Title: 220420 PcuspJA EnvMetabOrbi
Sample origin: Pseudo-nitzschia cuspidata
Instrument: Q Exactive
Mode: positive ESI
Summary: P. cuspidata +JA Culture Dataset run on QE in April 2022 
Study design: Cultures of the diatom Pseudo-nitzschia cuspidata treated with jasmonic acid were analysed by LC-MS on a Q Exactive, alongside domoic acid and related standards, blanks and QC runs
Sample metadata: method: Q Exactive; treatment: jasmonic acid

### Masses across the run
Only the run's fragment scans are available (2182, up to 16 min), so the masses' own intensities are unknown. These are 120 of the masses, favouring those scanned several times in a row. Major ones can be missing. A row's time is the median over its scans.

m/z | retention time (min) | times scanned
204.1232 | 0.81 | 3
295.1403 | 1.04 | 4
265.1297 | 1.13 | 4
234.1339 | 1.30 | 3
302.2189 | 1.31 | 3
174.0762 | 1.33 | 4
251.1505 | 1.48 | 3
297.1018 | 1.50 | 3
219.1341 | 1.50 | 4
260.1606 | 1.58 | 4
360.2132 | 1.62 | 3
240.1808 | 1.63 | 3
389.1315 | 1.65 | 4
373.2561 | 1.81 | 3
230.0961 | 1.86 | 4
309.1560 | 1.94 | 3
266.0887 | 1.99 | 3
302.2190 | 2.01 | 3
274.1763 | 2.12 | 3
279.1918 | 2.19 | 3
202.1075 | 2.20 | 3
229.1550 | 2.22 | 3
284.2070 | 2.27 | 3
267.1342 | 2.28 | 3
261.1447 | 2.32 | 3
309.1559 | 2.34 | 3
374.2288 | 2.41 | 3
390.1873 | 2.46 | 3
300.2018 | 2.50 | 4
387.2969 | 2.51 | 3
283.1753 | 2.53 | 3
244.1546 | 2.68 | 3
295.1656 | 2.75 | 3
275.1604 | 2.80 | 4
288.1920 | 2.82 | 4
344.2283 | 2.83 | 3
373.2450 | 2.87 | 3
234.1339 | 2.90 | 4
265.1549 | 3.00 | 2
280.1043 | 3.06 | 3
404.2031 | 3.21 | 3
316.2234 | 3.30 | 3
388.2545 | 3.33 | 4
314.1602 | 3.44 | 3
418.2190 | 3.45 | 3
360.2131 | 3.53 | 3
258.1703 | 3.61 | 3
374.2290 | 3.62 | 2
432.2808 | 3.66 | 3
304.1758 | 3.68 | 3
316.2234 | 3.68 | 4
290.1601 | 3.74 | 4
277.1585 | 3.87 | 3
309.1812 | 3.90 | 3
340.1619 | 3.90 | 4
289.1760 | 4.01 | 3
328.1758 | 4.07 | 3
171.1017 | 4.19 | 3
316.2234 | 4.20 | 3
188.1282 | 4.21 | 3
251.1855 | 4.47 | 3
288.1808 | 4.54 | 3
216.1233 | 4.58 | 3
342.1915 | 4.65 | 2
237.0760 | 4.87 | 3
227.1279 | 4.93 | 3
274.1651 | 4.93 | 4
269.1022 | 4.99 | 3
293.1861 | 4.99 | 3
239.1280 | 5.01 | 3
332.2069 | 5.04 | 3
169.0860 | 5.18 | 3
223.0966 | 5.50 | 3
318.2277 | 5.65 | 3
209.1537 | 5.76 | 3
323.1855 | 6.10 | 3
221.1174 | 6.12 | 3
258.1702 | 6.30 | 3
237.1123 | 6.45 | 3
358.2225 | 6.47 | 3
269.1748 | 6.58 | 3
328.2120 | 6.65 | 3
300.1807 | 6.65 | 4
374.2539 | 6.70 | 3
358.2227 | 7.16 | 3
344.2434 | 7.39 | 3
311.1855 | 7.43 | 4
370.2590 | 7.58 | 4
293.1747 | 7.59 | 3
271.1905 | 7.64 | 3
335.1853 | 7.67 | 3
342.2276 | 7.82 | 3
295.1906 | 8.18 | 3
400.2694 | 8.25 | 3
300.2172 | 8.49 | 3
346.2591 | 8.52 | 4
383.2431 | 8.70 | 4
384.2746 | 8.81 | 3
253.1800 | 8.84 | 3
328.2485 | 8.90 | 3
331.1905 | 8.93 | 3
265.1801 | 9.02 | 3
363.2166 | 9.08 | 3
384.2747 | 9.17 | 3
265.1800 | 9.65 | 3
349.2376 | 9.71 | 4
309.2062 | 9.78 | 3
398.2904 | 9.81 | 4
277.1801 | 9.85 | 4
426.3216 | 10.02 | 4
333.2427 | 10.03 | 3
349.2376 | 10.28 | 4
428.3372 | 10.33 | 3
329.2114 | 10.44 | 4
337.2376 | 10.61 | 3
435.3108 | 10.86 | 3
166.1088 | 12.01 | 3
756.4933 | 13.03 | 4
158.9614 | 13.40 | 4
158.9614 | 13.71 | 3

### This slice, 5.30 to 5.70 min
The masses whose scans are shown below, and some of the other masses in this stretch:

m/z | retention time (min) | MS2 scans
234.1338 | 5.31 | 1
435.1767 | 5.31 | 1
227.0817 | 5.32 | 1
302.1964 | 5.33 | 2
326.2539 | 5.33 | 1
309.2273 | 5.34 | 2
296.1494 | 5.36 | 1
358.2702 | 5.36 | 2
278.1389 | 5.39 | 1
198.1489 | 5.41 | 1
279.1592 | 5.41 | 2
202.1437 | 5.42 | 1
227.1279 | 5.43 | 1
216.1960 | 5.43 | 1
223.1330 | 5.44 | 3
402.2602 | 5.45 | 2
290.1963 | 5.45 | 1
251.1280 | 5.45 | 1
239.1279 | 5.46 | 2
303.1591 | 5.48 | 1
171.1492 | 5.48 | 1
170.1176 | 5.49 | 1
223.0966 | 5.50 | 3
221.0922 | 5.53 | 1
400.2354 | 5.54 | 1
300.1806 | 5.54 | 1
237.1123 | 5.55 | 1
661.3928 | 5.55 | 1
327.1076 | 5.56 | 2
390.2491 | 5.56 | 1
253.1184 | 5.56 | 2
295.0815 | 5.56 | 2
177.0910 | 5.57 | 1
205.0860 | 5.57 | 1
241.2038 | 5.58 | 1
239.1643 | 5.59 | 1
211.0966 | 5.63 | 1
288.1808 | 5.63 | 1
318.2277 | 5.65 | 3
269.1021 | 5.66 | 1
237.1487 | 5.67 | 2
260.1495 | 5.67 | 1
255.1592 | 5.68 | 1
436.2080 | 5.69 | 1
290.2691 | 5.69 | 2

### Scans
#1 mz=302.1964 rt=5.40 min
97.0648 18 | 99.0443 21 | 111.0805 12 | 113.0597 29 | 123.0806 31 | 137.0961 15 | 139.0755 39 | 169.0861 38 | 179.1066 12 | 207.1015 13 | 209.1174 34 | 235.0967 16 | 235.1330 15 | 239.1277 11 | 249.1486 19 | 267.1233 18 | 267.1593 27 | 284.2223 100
Likely formula C15H24O5 ([M+NH4]+, ion C15H28NO5+).
Peak assignments: 267.1593 C15H23O4+ (H2O + NH3 lost); 249.1486 C15H21O3+ (2 H2O + NH3 lost); 239.1277 C13H19O4+; 235.1330 C14H19O3+; 209.1174 C12H17O3+; 207.1015 C12H15O3+; 169.0861 C9H13O3+; 139.0755 C8H11O2+; 113.0597 C6H9O2+; 111.0805 C7H11O+; 99.0443 C5H7O2+; 97.0648 C6H9O+

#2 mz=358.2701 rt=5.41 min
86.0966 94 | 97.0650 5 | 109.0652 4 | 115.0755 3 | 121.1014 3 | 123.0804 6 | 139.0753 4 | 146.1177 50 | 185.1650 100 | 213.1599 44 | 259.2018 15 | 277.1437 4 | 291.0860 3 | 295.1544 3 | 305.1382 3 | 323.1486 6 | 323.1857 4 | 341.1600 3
[M+H]+ of C18H35N3O4; a weak lead is Leu-Leu-Ile, CCC(C)C(NC(=O)C(CC(C)C)NC(=O)C(N)CC(C)C)C(=O)O or something close to it.
Peak assignments: 259.2018 C13H27N2O3+ (C5H9NO lost); 213.1599 C11H21N2O2+; 185.1650 C10H21N2O+; 146.1177 C7H16NO2+; 97.0650 C6H9O+; 86.0966 C5H12N+

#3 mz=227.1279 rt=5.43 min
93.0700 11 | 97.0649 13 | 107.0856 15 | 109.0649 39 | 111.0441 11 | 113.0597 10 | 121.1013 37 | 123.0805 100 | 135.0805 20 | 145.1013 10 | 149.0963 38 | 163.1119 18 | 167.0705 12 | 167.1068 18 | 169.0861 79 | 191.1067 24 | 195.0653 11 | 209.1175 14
Ion formula C12H19O4+; adduct and structure open.
Peak assignments: 209.1175 C12H17O3+ (H2O lost); 191.1067 C12H15O2+ (2 H2O lost); 169.0861 C9H13O3+ (C3H6O lost); 167.1068 C10H15O2+ (C2H4O2 lost); 167.0705 C9H11O3+ (C3H8O lost); 163.1119 C11H15O+ (CH2O2 + H2O lost); 149.0963 C10H13O+ (C2H6O3 lost); 145.1013 C11H13+; 135.0805 C9H11O+ (C3H8O3 lost); 113.0597 C6H9O2+; 111.0441 C6H7O2+; 109.0649 C7H9O+; 107.0856 C8H11+; 97.0649 C6H9O+; 93.0700 C7H9+

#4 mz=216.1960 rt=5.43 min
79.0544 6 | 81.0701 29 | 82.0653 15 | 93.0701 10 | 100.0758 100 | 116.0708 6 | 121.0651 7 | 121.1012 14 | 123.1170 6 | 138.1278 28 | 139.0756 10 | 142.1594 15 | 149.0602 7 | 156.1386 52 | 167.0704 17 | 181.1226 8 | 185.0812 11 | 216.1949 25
Likely formula C12H25NO2 ([M+H]+, ion C12H26NO2+).
Peak assignments: 216.1949 C12H26NO2+ (precursor); 156.1386 C9H18NO+ (C3H8O lost); 142.1594 C9H20N+ (C3H6O2 lost); 138.1278 C9H16N+; 123.1170 C9H15+; 116.0708 C5H10NO2+; 100.0758 C5H10NO+; 93.0701 C7H9+; 82.0653 C5H8N+; 81.0701 C6H9+; 79.0544 C6H7+

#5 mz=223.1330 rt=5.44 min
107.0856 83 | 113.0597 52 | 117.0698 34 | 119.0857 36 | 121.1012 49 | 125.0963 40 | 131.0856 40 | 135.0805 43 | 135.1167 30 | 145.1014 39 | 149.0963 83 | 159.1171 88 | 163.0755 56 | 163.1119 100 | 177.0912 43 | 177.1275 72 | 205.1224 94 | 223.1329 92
Ion formula C13H19O3+; adduct and structure open.
Peak assignments: 223.1329 C13H19O3+ (precursor); 205.1224 C13H17O2+ (H2O lost); 177.1275 C12H17O+ (CH2O2 lost); 177.0912 C11H13O2+ (C2H6O lost); 163.1119 C11H15O+ (C2H4O2 lost); 163.0755 C10H11O2+ (C3H8O lost); 159.1171 C12H15+ (CH2O2 + H2O lost); 149.0963 C10H13O+ (C3H6O2 lost); 145.1014 C11H13+ (C2H6O3 lost); 135.1167 C10H15+ (C3H4O3 lost); 135.0805 C9H11O+ (C4H8O2 lost); 131.0856 C10H11+ (C3H8O3 lost); 125.0963 C8H13O+ (C5H6O2 lost); 119.0857 C9H11+; 117.0698 C9H9+; 113.0597 C6H9O2+; 107.0856 C8H11+

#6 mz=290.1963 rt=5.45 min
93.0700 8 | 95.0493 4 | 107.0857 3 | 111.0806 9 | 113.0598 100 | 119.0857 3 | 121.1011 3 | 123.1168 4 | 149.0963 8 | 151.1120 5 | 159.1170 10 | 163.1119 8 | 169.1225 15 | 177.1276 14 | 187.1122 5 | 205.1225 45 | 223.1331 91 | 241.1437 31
Ion formula C14H28NO5+; adduct and structure open.
Peak assignments: 241.1437 C13H21O4+; 223.1331 C13H19O3+; 205.1225 C13H17O2+; 187.1122 C13H15O+; 177.1276 C12H17O+; 169.1225 C10H17O2+; 163.1119 C11H15O+; 159.1170 C12H15+; 151.1120 C10H15O+; 149.0963 C10H13O+; 113.0598 C6H9O2+; 111.0806 C7H11O+; 95.0493 C6H7O+; 93.0700 C7H9+

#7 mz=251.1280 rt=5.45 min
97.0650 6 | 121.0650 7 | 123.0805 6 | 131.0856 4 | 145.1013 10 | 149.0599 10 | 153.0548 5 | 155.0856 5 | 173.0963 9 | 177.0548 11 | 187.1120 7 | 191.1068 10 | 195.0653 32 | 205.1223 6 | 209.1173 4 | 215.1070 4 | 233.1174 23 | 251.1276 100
Ion formula C14H19O4+; adduct and structure open.
Peak assignments: 251.1276 C14H19O4+ (precursor); 233.1174 C14H17O3+ (H2O lost); 215.1070 C14H15O2+ (2 H2O lost); 209.1173 C12H17O3+ (C2H2O lost); 205.1223 C13H17O2+ (CH2O2 lost); 195.0653 C10H11O4+ (C4H8 lost); 191.1068 C12H15O2+ (C2H4O2 lost); 187.1120 C13H15O+ (CH2O2 + H2O lost); 177.0548 C10H9O3+ (C4H10O lost); 173.0963 C12H13O+ (C2H6O3 lost); 155.0856 C12H11+; 153.0548 C8H9O3+ (C6H10O lost); 149.0599 C9H9O2+; 145.1013 C11H13+; 131.0856 C10H11+; 121.0650 C8H9O+; 97.0650 C6H9O+

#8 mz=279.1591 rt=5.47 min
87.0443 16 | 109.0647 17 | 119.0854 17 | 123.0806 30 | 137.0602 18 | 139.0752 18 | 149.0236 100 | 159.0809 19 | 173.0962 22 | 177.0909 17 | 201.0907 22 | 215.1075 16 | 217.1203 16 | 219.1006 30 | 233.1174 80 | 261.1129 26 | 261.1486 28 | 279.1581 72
Likely formula C16H22O4 ([M+H]+, ion C16H23O4+).
Peak assignments: 279.1581 C16H23O4+ (precursor); 261.1486 C16H21O3+ (H2O lost); 233.1174 C14H17O3+ (C2H6O lost); 215.1075 C14H15O2+; 201.0907 C13H13O2+; 177.0909 C11H13O2+; 173.0962 C12H13O+; 159.0809 C11H11O+; 149.0236 C8H5O3+; 139.0752 C8H11O2+; 137.0602 C8H9O2+; 119.0854 C9H11+; 109.0647 C7H9O+; 87.0443 C4H7O2+

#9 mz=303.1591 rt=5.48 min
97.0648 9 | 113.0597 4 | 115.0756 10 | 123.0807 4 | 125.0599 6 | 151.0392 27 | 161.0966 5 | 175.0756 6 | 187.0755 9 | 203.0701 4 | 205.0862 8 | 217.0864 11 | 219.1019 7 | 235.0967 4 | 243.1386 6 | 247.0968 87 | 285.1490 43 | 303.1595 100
Ion formula C18H23O4+; adduct and structure open.
Peak assignments: 303.1595 C18H23O4+ (precursor); 285.1490 C18H21O3+ (H2O lost); 247.0968 C14H15O4+ (C4H8 lost); 243.1386 C16H19O2+ (C2H4O2 lost); 235.0967 C13H15O4+ (C5H8 lost); 219.1019 C13H15O3+ (C5H8O lost); 217.0864 C13H13O3+ (C5H10O lost); 205.0862 C12H13O3+ (C6H10O lost); 203.0701 C12H11O3+; 187.0755 C12H11O2+; 175.0756 C11H11O2+; 161.0966 C11H13O+; 151.0392 C8H7O3+; 125.0599 C7H9O2+; 115.0756 C6H11O2+; 113.0597 C6H9O2+; 97.0648 C6H9O+

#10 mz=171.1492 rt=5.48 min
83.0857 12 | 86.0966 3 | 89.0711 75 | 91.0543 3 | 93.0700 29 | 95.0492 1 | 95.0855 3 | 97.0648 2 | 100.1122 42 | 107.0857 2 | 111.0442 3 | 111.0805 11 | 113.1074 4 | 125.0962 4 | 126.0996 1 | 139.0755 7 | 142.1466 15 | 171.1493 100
Likely formula C9H18N2O ([M+H]+, ion C9H19N2O+).
Peak assignments: 171.1493 C9H19N2O+ (precursor); 125.0962 C8H13O+ (CH6N2 lost); 113.1074 C6H13N2+ (C3H6O lost); 111.0805 C7H11O+ (C2H8N2 lost); 100.1122 C6H14N+ (C3H5NO lost); 93.0700 C7H9+; 89.0711 C3H9N2O+ (C6H10 lost); 83.0857 C6H11+ (C3H8N2O lost)

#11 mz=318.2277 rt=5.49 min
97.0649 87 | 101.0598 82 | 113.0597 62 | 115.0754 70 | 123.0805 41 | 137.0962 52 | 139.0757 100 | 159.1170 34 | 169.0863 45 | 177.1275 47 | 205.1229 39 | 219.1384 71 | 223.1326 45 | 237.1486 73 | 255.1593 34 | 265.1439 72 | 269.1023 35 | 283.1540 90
Ion formula probably C16H32NO5+.
Peak assignments: 255.1593 C14H23O4+; 237.1486 C14H21O3+; 223.1326 C13H19O3+; 219.1384 C14H19O2+; 205.1229 C13H17O2+; 169.0863 C9H13O3+; 159.1170 C12H15+; 139.0757 C8H11O2+; 115.0754 C6H11O2+; 113.0597 C6H9O2+; 101.0598 C5H9O2+; 97.0649 C6H9O+

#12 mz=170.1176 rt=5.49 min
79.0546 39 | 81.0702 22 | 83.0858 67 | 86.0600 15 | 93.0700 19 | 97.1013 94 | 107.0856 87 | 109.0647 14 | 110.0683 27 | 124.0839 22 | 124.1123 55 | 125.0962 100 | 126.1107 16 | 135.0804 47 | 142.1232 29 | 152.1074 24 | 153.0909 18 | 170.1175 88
Ion formula C9H16NO2+; adduct and structure open.
Peak assignments: 170.1175 C9H16NO2+ (precursor); 153.0909 C9H13O2+ (NH3 lost); 152.1074 C9H14NO+ (H2O lost); 142.1232 C8H16NO+ (CO lost); 135.0804 C9H11O+ (H2O + NH3 lost); 125.0962 C8H13O+ (CH3NO lost); 124.1123 C8H14N+ (CH2O2 lost); 109.0647 C7H9O+ (C2H7NO lost); 107.0856 C8H11+ (CH5NO2 lost); 97.1013 C7H13+ (C2H3NO2 lost); 93.0700 C7H9+ (C2H7NO2 lost); 86.0600 C4H8NO+ (C5H8O lost); 83.0858 C6H11+ (C3H5NO2 lost); 81.0702 C6H9+ (C3H7NO2 lost); 79.0546 C6H7+ (C3H9NO2 lost)
Candidates for C9H17NO3 [M+H-H2O]+, with the chance of each: 9-amino-9-oxononanoic acid, NC(=O)CCCCCCCC(=O)O, p=10%; none of these, p=90%

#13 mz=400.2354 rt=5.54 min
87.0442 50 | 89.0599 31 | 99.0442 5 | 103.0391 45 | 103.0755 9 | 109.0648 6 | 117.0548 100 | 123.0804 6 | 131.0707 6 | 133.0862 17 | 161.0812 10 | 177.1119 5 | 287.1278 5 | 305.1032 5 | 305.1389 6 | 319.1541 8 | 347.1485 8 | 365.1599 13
Fragments with one fitting formula: 161.0812 C7H13O4+, 131.0707 C6H11O3+, 117.0548 C5H9O3+, 109.0648 C7H9O+, 103.0755 C5H11O2+, 103.0391 C4H7O3+, 99.0442 C5H7O2+, 89.0599 C4H9O2+, 87.0442 C4H7O2+. Possible markers: 89.0599 (polyethylene glycol unit).

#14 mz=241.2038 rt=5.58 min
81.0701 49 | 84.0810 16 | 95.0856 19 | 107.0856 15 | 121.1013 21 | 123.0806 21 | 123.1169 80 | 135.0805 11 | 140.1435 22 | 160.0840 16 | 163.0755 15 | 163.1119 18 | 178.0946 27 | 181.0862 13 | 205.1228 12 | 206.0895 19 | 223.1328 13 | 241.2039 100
Fragments with one fitting formula: 140.1435 C9H18N+, 84.0810 C5H10N+. Possible markers: 84.0810 (lysine or pipecolate immonium).

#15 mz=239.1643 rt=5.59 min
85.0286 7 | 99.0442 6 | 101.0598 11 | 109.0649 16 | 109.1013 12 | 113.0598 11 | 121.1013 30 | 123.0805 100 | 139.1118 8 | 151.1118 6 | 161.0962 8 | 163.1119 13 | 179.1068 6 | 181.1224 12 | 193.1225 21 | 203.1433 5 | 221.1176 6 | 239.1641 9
Ion formula C14H23O3+; adduct and structure open.
Peak assignments: 239.1641 C14H23O3+ (precursor); 203.1433 C14H19O+ (2 H2O lost); 193.1225 C12H17O2+ (C2H6O lost); 181.1224 C11H17O2+ (C3H6O lost); 179.1068 C11H15O2+ (C3H8O lost); 163.1119 C11H15O+ (C3H8O2 lost); 161.0962 C11H13O+; 151.1118 C10H15O+ (C4H8O2 lost); 139.1118 C9H15O+; 113.0598 C6H9O2+; 109.1013 C8H13+; 109.0649 C7H9O+; 101.0598 C5H9O2+; 99.0442 C5H7O2+; 85.0286 C4H5O2+

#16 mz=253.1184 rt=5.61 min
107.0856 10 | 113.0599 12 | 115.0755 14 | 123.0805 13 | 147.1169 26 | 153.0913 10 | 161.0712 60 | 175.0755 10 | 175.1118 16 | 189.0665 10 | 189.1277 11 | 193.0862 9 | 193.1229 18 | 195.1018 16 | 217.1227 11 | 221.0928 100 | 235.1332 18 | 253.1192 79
Likely formula C12H16N2O4 ([M+H]+, ion C12H17N2O4+).
Peak assignments: 253.1192 C12H17N2O4+ (precursor); 221.0928 C11H13N2O3+ (CH4O lost); 195.1018 C11H15O3+ (CH2N2O lost); 193.0862 C11H13O3+ (CH4N2O lost); 189.0665 C10H9N2O2+; 175.0755 C11H11O2+ (CH6N2O2 lost); 161.0712 C9H9N2O+ (C3H8O3 lost); 153.0913 C9H13O2+; 147.1169 C11H15+; 115.0755 C6H11O2+; 113.0599 C6H9O2+; 107.0856 C8H11+

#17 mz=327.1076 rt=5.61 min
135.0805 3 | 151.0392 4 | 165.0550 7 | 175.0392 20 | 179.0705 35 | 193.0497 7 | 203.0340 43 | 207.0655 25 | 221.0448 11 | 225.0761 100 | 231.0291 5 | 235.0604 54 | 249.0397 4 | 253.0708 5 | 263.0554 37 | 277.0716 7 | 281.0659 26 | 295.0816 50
Likely formula C15H18O8 ([M+H]+, ion C15H19O8+).
Peak assignments: 295.0816 C14H15O7+ (CH4O lost); 281.0659 C13H13O7+ (C2H6O lost); 277.0716 C14H13O6+; 263.0554 C13H11O6+; 253.0708 C12H13O6+ (C3H6O2 lost); 249.0397 C12H9O6+; 235.0604 C12H11O5+ (C3H8O3 lost); 231.0291 C12H7O5+; 225.0761 C11H13O5+; 221.0448 C11H9O5+; 207.0655 C11H11O4+; 193.0497 C10H9O4+; 179.0705 C10H11O3+; 175.0392 C10H7O3+; 165.0550 C9H9O3+; 151.0392 C8H7O3+

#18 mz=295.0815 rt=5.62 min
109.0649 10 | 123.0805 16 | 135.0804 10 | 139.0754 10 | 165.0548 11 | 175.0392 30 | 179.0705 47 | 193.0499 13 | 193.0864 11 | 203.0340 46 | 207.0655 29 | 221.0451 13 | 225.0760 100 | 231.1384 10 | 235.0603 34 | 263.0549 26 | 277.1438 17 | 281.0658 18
Likely formula C14H14O7 ([M+H]+, ion C14H15O7+).
Peak assignments: 281.0658 C13H13O7+ (CH2 lost); 263.0549 C13H11O6+ (CH4O lost); 235.0603 C12H11O5+ (C2H4O2 lost); 225.0760 C11H13O5+ (C3H2O2 lost); 221.0451 C11H9O5+ (C3H6O2 lost); 207.0655 C11H11O4+ (C3H4O3 lost); 203.0340 C11H7O4+ (C3H8O3 lost); 193.0864 C11H13O3+; 193.0499 C10H9O4+; 179.0705 C10H11O3+; 175.0392 C10H7O3+; 165.0548 C9H9O3+; 139.0754 C8H11O2+; 135.0804 C9H11O+; 109.0649 C7H9O+

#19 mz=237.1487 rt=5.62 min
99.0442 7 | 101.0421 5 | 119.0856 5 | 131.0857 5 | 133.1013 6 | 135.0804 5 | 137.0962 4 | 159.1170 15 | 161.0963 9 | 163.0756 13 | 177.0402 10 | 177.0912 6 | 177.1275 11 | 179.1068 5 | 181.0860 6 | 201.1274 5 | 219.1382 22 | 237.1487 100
Formula only (level 4): ion C14H21O3+; adduct uncertain.
Peak assignments: 237.1487 C14H21O3+ (precursor); 219.1382 C14H19O2+ (H2O lost); 201.1274 C14H17O+ (2 H2O lost); 181.0860 C10H13O3+ (C4H8 lost); 179.1068 C11H15O2+ (C3H6O lost); 177.1275 C12H17O+ (C2H4O2 lost); 177.0912 C11H13O2+ (C3H8O lost); 163.0756 C10H11O2+ (C4H10O lost); 161.0963 C11H13O+ (C3H8O2 lost); 159.1170 C12H15+ (C2H6O3 lost); 135.0804 C9H11O+; 131.0857 C10H11+; 119.0856 C9H11+; 99.0442 C5H7O2+

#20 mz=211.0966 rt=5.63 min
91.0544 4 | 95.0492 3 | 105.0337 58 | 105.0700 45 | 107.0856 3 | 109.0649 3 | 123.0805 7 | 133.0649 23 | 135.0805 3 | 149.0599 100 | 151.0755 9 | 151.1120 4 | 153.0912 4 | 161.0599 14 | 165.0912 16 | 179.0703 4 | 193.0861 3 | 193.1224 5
Ion formula C11H15O4+; adduct and structure open.
Peak assignments: 165.0912 C10H13O2+ (CH2O2 lost); 161.0599 C10H9O2+; 153.0912 C9H13O2+ (C2H2O2 lost); 151.0755 C9H11O2+ (C2H4O2 lost); 149.0599 C9H9O2+ (C2H6O2 lost); 133.0649 C9H9O+ (C2H6O3 lost); 105.0700 C8H9+; 105.0337 C7H5O+; 91.0544 C7H7+

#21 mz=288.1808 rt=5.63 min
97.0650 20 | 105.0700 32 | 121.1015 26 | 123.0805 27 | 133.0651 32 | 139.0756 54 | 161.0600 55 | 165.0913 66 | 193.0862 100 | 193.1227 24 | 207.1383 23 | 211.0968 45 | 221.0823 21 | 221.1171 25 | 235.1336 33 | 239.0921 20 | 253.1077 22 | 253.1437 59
Ion formula C14H26NO5+; adduct and structure open.
Peak assignments: 253.1437 C14H21O4+ (H2O + NH3 lost); 235.1336 C14H19O3+ (2 H2O + NH3 lost); 221.1171 C13H17O3+; 211.0968 C11H15O4+; 207.1383 C13H19O2+; 193.1227 C12H17O2+; 193.0862 C11H13O3+; 139.0756 C8H11O2+; 133.0651 C9H9O+; 105.0700 C8H9+; 97.0650 C6H9O+

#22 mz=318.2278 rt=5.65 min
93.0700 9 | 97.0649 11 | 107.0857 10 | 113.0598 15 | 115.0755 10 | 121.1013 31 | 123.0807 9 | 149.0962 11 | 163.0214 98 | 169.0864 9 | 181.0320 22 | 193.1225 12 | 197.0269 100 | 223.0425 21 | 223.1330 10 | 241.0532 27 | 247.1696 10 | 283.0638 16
Ion formula C16H32NO5+; adduct and structure open. This scan alone may not settle the call. Some main peaks are unassigned, so the spectrum may be mixed.

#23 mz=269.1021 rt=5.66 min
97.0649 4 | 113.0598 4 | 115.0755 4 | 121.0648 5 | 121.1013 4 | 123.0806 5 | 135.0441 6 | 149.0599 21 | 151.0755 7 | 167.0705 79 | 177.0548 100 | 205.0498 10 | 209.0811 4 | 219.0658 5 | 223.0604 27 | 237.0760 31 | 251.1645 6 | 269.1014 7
Likely formula C13H16O6 ([M+H]+, ion C13H17O6+).
Peak assignments: 269.1014 C13H17O6+ (precursor); 237.0760 C12H13O5+ (CH4O lost); 223.0604 C11H11O5+ (C2H6O lost); 219.0658 C12H11O4+; 205.0498 C11H9O4+; 177.0548 C10H9O3+ (C3H8O3 lost); 167.0705 C9H11O3+; 151.0755 C9H11O2+; 149.0599 C9H9O2+; 135.0441 C8H7O2+; 121.0648 C8H9O+; 115.0755 C6H11O2+; 113.0598 C6H9O2+; 97.0649 C6H9O+

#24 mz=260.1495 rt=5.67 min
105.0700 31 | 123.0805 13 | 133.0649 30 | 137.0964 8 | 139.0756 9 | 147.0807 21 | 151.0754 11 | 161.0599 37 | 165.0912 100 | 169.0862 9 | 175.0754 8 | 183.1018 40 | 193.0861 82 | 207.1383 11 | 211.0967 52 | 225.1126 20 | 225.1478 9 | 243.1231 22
Ion formula C12H22NO5+; adduct and structure open.
Peak assignments: 243.1231 C12H19O5+ (NH3 lost); 225.1126 C12H17O4+ (H2O + NH3 lost); 211.0967 C11H15O4+; 193.0861 C11H13O3+; 183.1018 C10H15O3+ (C2H7NO2 lost); 175.0754 C11H11O2+; 169.0862 C9H13O3+ (C3H9NO2 lost); 165.0912 C10H13O2+; 161.0599 C10H9O2+; 151.0754 C9H11O2+; 147.0807 C10H11O+; 139.0756 C8H11O2+; 133.0649 C9H9O+; 105.0700 C8H9+

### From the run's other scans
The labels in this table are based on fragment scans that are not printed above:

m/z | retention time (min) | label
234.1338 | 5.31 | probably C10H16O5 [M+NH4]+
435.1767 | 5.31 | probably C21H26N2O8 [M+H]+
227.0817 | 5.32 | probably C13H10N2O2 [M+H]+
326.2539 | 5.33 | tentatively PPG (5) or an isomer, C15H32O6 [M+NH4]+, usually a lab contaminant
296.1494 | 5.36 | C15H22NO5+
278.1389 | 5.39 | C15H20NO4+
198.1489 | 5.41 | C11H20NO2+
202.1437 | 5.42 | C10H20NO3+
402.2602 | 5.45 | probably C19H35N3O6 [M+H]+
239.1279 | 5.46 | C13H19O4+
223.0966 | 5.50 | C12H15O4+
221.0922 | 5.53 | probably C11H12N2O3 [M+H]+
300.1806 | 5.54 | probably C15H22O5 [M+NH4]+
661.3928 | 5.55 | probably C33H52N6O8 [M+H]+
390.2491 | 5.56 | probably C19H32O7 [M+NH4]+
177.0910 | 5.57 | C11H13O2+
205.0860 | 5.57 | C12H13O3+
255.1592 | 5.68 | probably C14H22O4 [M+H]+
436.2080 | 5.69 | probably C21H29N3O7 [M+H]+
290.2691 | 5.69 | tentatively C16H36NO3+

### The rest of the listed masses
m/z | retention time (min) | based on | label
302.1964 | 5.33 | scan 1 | probably C15H24O5 [M+NH4]+
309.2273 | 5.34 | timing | probably [M+H]+ of the molecule that gives 326.2539 (tentatively PPG (5) or an isomer), usually a lab contaminant
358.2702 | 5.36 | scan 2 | tentatively Leu-Leu-Ile or an isomer, C18H35N3O4 [M+H]+
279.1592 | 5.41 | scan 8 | probably C16H22O4 [M+H]+
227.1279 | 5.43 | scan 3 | C12H19O4+
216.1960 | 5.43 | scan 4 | probably C12H25NO2 [M+H]+
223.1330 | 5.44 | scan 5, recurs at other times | C13H19O3+ (perhaps background, or a peak's tail)
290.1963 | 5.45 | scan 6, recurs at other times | C14H28NO5+ (perhaps background, or a peak's tail)
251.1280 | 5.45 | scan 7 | C14H19O4+
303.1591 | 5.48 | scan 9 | C18H23O4+
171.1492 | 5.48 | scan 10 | probably C9H18N2O [M+H]+
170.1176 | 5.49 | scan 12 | C9H16NO2+
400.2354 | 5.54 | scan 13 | unlabelled
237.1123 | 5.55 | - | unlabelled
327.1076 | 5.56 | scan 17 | probably C15H18O8 [M+H]+
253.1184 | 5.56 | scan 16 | probably C12H16N2O4 [M+H]+
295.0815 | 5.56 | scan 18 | probably C14H14O7 [M+H]+
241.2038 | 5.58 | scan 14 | unlabelled
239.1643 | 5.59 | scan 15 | C14H23O3+
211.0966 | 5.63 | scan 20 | C11H15O4+
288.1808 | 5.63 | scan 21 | C14H26NO5+
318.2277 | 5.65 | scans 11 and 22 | tentatively C16H32NO5+
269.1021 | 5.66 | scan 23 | probably C13H16O6 [M+H]+
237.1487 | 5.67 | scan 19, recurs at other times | C14H21O3+ (perhaps background, or a peak's tail)
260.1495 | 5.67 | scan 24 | C12H22NO5+

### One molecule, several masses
- At 5.33 min, 2 masses probably come from one molecule, tentatively PPG (5) or an isomer (C15H32O6), usually a lab contaminant: 326.2539 [M+NH4]+ and 309.2273 [M+H]+.